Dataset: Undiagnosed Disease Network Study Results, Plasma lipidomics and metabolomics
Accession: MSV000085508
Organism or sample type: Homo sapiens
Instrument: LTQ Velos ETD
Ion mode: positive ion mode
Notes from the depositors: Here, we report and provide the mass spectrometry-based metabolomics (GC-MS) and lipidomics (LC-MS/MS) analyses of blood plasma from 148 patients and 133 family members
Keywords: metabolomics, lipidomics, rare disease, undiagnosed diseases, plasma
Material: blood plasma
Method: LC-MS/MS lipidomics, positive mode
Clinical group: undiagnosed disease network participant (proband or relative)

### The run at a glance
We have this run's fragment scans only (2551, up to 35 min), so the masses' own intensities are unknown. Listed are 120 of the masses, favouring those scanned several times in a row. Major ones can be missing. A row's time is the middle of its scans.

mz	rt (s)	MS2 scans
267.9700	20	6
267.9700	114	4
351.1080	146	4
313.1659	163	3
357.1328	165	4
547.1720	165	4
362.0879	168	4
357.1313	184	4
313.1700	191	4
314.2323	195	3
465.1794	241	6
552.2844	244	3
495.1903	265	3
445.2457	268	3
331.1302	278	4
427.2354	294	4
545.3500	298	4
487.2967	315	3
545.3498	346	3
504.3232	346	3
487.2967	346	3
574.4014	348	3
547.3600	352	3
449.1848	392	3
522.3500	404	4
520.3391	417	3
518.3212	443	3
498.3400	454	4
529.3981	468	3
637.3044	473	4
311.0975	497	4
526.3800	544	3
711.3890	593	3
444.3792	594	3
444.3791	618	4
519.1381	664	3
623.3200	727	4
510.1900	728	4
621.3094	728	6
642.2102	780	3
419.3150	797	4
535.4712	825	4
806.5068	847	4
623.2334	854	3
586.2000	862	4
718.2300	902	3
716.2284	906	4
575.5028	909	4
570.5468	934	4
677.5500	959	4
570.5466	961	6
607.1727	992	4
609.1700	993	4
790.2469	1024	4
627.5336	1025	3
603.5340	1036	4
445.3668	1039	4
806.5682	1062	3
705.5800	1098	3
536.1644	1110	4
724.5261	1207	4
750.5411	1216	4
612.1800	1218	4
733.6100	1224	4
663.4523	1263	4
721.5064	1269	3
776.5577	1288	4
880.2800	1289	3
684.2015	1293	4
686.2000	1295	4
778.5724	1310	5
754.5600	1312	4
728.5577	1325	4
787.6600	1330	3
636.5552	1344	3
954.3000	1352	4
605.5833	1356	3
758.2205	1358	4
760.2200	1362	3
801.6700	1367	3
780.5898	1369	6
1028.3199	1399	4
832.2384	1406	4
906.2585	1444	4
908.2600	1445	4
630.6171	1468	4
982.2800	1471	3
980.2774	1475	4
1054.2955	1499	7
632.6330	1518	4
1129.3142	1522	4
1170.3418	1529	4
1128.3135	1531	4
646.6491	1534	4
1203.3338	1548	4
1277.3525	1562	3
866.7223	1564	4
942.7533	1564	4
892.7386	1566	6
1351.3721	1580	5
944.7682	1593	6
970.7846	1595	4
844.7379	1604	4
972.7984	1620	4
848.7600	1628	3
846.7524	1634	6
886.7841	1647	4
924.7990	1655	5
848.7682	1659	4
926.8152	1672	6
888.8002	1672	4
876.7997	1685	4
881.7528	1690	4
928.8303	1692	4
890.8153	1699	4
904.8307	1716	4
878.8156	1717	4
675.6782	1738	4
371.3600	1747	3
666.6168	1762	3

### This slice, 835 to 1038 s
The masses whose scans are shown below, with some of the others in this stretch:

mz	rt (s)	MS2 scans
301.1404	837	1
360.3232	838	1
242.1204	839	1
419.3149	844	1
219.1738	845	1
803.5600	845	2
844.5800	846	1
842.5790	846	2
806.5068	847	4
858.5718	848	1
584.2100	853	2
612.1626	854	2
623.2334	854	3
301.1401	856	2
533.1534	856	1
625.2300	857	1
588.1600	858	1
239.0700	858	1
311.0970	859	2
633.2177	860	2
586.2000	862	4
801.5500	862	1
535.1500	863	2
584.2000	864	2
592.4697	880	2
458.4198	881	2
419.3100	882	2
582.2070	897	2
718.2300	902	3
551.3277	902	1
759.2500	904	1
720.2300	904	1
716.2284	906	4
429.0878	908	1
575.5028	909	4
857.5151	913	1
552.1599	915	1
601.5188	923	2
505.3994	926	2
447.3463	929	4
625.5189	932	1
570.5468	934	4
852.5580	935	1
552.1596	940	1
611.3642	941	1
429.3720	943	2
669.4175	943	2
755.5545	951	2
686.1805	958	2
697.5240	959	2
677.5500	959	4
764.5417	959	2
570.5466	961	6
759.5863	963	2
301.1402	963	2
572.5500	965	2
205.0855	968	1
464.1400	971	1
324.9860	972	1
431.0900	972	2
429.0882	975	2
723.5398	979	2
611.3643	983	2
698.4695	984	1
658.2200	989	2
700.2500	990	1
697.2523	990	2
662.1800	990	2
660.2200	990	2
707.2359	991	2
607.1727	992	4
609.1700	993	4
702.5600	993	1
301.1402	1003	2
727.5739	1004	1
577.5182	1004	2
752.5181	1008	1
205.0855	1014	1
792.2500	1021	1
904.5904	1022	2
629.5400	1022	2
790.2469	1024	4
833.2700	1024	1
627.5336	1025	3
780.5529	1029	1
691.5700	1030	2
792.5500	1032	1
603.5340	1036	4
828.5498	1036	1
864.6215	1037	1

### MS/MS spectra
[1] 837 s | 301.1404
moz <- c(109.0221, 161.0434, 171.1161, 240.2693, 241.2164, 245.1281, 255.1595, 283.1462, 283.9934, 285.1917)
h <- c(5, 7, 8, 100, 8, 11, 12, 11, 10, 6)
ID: Ion formula probably C16H22NaO4+. This scan alone may not settle the call. Much of the strong signal is not assigned to this ion.

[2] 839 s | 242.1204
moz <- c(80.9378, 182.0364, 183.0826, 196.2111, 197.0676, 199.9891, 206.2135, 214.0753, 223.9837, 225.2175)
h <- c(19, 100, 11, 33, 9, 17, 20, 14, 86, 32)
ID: Ion formula probably C12H20NO2S+. This scan alone may not settle the call. Much of the strong signal is not assigned to this ion.

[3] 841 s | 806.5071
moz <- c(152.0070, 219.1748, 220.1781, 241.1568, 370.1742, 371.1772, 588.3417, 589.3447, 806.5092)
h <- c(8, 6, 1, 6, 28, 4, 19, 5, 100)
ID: Tentatively CC(C)Cc1cc(Cn2c(=O)n(Cc3cc(CC(C)C)c(O)c(C(C)(C)C)c3)c(=O)n(Cc3cc(CC(C)C)c(O)c(C(C)(C)C)c3)c2=O)cc(C(C)(C)C)c1O or a related isomer (C48H69N3O6, [M+Na]+). Estimated probability 0.50. Likely class: Benzene and substituted derivatives.

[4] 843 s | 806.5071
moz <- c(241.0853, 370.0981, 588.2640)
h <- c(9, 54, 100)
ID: Ion formula probably C48H69N3NaO6+. This scan alone may not settle the call. Much of the strong signal is not assigned to this ion.

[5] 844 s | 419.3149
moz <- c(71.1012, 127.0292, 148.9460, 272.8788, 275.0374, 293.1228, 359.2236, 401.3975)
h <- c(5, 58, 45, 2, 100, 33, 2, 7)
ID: Ion formula probably C26H43O4+. This scan alone may not settle the call. Much of the strong signal is not assigned to this ion.

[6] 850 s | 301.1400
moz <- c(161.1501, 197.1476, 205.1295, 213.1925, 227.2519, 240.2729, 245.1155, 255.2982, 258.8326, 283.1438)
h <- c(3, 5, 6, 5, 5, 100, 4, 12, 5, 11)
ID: Ion formula probably C16H22NaO4+. This scan alone may not settle the call.

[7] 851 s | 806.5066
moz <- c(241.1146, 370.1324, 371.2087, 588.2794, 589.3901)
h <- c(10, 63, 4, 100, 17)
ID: Ion formula probably C48H69N3NaO6+. This scan alone may not settle the call.

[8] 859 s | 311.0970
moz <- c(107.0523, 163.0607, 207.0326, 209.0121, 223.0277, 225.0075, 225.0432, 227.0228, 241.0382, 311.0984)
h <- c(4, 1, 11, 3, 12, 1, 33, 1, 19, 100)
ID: Reads as siloxane background ion. Estimated probability 0.95.

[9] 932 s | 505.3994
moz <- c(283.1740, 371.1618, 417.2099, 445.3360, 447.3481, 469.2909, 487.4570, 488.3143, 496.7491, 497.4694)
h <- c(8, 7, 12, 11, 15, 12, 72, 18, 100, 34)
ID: Ion formula probably C30H53N2O4+. This scan alone may not settle the call. Much of the strong signal is not assigned to this ion.

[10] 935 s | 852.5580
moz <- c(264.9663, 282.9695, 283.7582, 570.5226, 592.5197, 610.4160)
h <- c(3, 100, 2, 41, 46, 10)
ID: Ion formula probably C43H83NO13P+. Another ion of the same compound would help confirm this. Estimated probability 0.69.

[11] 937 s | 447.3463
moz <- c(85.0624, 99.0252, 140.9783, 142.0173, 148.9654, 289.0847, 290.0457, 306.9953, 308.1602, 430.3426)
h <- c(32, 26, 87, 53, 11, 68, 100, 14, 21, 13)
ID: Ion formula probably C28H47O4+. Much of the strong signal is not assigned to this ion.

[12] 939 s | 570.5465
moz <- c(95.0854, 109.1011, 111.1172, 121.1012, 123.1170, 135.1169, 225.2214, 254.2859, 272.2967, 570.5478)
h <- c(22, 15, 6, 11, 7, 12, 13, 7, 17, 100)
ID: By mass alone: 135.1169 C10H15+, 123.1170 C9H15+, 121.1012 C9H13+, 109.1011 C8H13+, 95.0854 C7H11+.

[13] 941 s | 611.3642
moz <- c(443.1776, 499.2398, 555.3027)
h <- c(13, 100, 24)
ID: Mass differences fit C4H8 to 555.3027. Ion formula probably C40H52O3P+. Estimated probability 0.66. Likely class: Benzene and substituted derivatives.
Chance of each structure for C40H51O3P [M+H]+:
- CC(C)(C)c1ccc(OP(Oc2ccc(-c3ccccc3)cc2)Oc2ccc(C(C)(C)C)cc2C(C)(C)C)c(C(C)(C)C)c1 (in silico) (0.10)
- not listed (0.90)

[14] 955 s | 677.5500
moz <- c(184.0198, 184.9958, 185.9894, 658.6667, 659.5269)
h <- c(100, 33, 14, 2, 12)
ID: Reads as inorganic or metal-containing ion. This scan alone may not settle the call. Estimated probability 0.78.

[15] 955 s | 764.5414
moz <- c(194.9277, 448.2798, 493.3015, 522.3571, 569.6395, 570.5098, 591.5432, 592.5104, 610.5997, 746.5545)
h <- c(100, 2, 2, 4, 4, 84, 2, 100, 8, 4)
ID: Ion formula probably C40H79NO10P+. This scan alone may not settle the call.

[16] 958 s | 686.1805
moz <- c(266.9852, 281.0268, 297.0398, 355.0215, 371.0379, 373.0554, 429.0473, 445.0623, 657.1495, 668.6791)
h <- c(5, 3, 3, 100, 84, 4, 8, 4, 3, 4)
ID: Reads as siloxane background ion. This scan alone may not settle the call. Estimated probability 0.93.

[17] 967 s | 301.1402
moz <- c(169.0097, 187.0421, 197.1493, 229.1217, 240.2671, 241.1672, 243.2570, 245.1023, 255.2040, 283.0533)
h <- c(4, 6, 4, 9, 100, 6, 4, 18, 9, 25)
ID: Ion formula C16H22NaO4+; adduct and structure open. Another ion of the same compound would help confirm this. Much of the strong signal is not assigned to this ion.

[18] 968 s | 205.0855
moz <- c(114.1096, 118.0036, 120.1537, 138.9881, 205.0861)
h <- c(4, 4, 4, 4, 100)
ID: Ion formula probably C12H13O3+. This scan alone may not settle the call.

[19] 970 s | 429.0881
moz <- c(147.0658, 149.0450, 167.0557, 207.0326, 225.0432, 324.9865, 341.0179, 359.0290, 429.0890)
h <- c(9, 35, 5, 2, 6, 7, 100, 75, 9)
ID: Reads as siloxane background ion. Estimated probability 0.95.

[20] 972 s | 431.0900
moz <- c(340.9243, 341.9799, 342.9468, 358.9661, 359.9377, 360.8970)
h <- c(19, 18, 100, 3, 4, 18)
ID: Reads as inorganic or metal-containing ion. Estimated probability 0.65.

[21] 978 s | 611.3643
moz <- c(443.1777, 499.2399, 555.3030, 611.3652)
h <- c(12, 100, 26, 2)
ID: Mass differences fit C4H8 to 555.3030. Ion formula probably C40H52O3P+. Estimated probability 0.66. Likely class: Benzene and substituted derivatives.
Chance of each structure for C40H51O3P [M+H]+:
- CC(C)(C)c1ccc(OP(Oc2ccc(-c3ccccc3)cc2)Oc2ccc(C(C)(C)C)cc2C(C)(C)C)c(C(C)(C)C)c1 (in silico) (0.10)
- not listed (0.90)

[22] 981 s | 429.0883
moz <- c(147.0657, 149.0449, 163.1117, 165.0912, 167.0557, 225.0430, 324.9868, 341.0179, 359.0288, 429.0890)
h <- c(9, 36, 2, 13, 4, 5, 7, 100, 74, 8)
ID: Reads as siloxane background ion. Estimated probability 0.95.

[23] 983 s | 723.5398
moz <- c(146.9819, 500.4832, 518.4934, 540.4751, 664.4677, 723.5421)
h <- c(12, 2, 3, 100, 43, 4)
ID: Mass differences fit C3H9N to 664.4677. Tentatively the lipid SM 34:2;O2 (C39H77N2O6P, [M+Na]+). Estimated probability 0.55.

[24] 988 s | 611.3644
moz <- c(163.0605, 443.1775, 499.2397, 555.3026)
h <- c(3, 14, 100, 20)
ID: Mass differences fit C4H8 to 555.3026. Ion formula probably C40H52O3P+. Estimated probability 0.66. Likely class: Benzene and substituted derivatives.
Chance of each structure for C40H51O3P [M+H]+:
- CC(C)(C)c1ccc(OP(Oc2ccc(-c3ccccc3)cc2)Oc2ccc(C(C)(C)C)cc2C(C)(C)C)c(C(C)(C)C)c1 (in silico) (0.10)
- not listed (0.90)

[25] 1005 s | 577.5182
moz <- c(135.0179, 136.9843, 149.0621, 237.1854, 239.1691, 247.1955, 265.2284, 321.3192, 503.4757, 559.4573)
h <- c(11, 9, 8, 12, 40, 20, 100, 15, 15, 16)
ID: Ion formula C37H69O4+; adduct and structure open. This scan alone may not settle the call. Much of the strong signal is not assigned to this ion.

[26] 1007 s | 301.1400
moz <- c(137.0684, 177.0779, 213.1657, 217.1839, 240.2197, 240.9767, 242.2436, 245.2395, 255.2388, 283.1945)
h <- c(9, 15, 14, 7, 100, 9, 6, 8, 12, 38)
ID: Ion formula C16H22NaO4+; adduct and structure open. Another ion of the same compound would help confirm this.

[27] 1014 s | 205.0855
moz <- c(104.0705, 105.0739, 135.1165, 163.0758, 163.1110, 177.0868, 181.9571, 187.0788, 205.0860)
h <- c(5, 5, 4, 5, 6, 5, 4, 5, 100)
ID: Mass differences fit C2H2O to 163.0758. Ion formula probably C12H13O3+.

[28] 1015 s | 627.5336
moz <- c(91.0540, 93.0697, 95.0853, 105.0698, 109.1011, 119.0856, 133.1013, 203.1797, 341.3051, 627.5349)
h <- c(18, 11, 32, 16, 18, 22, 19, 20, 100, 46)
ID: Ion formula probably C41H71O4+.

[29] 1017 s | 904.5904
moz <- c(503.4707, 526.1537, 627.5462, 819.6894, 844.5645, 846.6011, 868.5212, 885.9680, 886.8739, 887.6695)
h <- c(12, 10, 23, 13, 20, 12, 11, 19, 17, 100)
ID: Ion formula probably C47H87NO13P+. Much of the strong signal is not assigned to this ion.

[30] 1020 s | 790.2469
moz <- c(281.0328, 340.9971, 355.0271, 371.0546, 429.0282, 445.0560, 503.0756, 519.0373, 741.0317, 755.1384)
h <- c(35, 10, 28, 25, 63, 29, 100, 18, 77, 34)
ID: Reads as siloxane background ion. This scan alone may not settle the call. Estimated probability 0.93.

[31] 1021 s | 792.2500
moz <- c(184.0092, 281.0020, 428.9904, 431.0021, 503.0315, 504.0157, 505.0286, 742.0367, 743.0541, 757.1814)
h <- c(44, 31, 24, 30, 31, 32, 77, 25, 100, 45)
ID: Reads as siloxane background ion. This scan alone may not settle the call. Estimated probability 0.93.

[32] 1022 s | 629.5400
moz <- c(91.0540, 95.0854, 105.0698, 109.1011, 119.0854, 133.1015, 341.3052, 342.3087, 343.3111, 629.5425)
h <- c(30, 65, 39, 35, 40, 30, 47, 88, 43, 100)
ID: Ion formula probably C41H71O4+. Estimated probability 0.83. Likely class: Glycerolipids. What was isolated is the M+2 isotope of that ion.

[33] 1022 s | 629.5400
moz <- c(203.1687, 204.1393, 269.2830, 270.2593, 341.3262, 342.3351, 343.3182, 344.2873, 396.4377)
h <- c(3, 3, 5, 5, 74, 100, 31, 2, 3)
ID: Ion formula probably C41H71O4+. What was isolated is the M+2 isotope of that ion.

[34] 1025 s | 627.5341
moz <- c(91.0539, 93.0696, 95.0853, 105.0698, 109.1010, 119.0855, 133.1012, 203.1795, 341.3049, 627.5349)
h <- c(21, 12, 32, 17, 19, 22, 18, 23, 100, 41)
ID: Ion formula probably C41H71O4+.

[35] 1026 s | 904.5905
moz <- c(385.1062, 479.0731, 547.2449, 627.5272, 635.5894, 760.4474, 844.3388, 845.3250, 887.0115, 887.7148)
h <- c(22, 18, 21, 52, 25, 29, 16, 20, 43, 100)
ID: Ion formula probably C47H87NO13P+.

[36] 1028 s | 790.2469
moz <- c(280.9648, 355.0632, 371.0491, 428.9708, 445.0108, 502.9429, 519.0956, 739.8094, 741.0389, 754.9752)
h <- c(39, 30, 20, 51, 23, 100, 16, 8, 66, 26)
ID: Reads as siloxane background ion. This scan alone may not settle the call. Estimated probability 0.93.

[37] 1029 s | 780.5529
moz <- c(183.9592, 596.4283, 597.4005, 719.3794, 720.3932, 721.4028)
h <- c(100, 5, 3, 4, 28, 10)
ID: Ion formula probably C44H79NO8P+. This scan alone may not settle the call. Much of the strong signal is not assigned to this ion.

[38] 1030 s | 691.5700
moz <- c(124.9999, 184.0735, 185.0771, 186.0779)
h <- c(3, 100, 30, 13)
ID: Ion C38H80N2O6P+, likely [M+H]+ of C38H79N2O6P; structure open. Estimated probability 0.82. Likely class: Sphingolipids. This scan alone may not settle the call.

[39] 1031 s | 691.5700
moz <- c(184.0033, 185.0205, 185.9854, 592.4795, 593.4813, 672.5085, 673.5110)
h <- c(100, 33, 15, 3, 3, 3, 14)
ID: Ion formula probably C38H80N2O6P+. This scan alone may not settle the call.

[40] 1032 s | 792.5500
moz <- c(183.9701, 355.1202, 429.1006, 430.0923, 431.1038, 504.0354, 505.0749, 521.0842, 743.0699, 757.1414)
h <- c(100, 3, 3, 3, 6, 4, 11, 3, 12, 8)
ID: Ion formula probably C45H79NO8P+. This scan alone may not settle the call. Much of the strong signal is not assigned to this ion.

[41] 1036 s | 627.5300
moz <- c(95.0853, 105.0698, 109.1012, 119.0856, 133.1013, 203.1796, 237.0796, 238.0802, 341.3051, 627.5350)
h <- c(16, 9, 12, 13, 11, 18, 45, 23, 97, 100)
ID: By mass alone: 133.1013 C10H13+, 119.0856 C9H11+, 109.1012 C8H13+, 105.0698 C8H9+, 95.0853 C7H11+.

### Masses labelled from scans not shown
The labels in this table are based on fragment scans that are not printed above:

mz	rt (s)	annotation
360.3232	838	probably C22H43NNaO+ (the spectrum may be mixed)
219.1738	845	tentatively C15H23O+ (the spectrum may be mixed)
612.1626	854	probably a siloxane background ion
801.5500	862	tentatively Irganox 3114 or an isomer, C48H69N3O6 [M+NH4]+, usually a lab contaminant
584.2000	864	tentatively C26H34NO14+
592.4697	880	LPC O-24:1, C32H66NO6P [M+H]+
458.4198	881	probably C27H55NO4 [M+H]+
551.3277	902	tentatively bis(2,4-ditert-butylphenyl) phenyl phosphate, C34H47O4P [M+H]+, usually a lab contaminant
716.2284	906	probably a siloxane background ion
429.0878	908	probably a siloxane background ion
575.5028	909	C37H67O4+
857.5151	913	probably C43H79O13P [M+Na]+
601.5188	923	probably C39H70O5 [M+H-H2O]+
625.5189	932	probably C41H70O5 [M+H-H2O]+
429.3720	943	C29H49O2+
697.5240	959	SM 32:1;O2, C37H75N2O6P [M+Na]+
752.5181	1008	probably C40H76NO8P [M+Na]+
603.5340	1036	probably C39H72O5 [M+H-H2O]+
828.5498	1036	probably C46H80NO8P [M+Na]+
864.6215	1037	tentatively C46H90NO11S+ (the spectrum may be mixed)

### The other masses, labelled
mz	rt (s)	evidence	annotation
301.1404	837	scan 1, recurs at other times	tentatively C16H22NaO4+ (the spectrum may be mixed) (perhaps background, or a peak's tail)
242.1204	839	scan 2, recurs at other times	tentatively C12H20NO2S+ (the spectrum may be mixed) (perhaps background, or a peak's tail)
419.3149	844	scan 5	tentatively C26H43O4+ (the spectrum may be mixed)
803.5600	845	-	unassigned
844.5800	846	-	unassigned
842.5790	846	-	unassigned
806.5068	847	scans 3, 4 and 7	tentatively CC(C)Cc1cc(Cn2c(=O)n(Cc3cc(CC(C)C)c(O)c(C(C)(C)C)c3)c(=O)n(Cc3cc(CC(C)C)c(O)c(C(C)(C)C)c3)c2=O)cc(C(C)(C)C)c1O or an isomer, C48H69N3O6 [M+Na]+, usually a lab contaminant
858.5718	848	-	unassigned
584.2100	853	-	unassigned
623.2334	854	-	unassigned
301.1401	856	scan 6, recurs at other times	tentatively C16H22NaO4+ (perhaps background, or a peak's tail)
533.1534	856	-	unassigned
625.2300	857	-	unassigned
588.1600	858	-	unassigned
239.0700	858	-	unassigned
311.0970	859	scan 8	probably a siloxane background ion
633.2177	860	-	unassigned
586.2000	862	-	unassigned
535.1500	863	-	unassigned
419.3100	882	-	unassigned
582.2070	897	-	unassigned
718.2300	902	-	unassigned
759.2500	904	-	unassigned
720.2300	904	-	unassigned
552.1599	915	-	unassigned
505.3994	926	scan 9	tentatively C30H53N2O4+ (the spectrum may be mixed)
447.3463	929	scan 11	tentatively C28H47O4+ (the spectrum may be mixed)
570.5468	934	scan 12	unassigned
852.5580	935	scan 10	tentatively C43H83NO13P+
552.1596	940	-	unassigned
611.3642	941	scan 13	tentatively C40H52O3P+
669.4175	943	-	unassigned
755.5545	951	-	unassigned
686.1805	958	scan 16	probably a siloxane background ion
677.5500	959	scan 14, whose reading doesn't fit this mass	unassigned
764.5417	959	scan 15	tentatively C40H79NO10P+
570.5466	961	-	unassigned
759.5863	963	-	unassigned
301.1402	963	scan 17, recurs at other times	probably C16H22NaO4+ (the spectrum may be mixed) (perhaps background, or a peak's tail)
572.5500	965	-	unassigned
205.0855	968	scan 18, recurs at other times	tentatively C12H13O3+ (perhaps background, or a peak's tail)
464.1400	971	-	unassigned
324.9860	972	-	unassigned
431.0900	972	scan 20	probably an inorganic or metal-containing ion
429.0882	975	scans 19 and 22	probably a siloxane background ion
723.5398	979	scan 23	tentatively SM 34:2;O2, C39H77N2O6P [M+Na]+
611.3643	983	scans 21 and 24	tentatively C40H52O3P+
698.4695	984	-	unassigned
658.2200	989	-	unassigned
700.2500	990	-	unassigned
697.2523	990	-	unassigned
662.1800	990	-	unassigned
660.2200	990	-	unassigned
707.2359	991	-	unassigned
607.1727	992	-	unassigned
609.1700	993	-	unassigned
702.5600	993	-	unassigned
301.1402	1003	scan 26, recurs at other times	probably C16H22NaO4+ (perhaps background, or a peak's tail)
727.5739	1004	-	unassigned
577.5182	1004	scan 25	probably C37H69O4+ (the spectrum may be mixed)
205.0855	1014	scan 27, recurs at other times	tentatively C12H13O3+ (perhaps background, or a peak's tail)
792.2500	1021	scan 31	probably a siloxane background ion
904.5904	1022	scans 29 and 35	tentatively C47H87NO13P+ (the spectrum may be mixed)
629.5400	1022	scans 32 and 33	perhaps an isotope peak of C41H71O4+
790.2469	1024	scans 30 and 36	probably a siloxane background ion
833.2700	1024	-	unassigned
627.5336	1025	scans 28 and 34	tentatively C41H71O4+
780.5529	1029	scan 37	tentatively C44H79NO8P+ (the spectrum may be mixed)
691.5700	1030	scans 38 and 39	probably C38H79N2O6P [M+H]+
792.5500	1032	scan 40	tentatively C45H79NO8P+ (the spectrum may be mixed)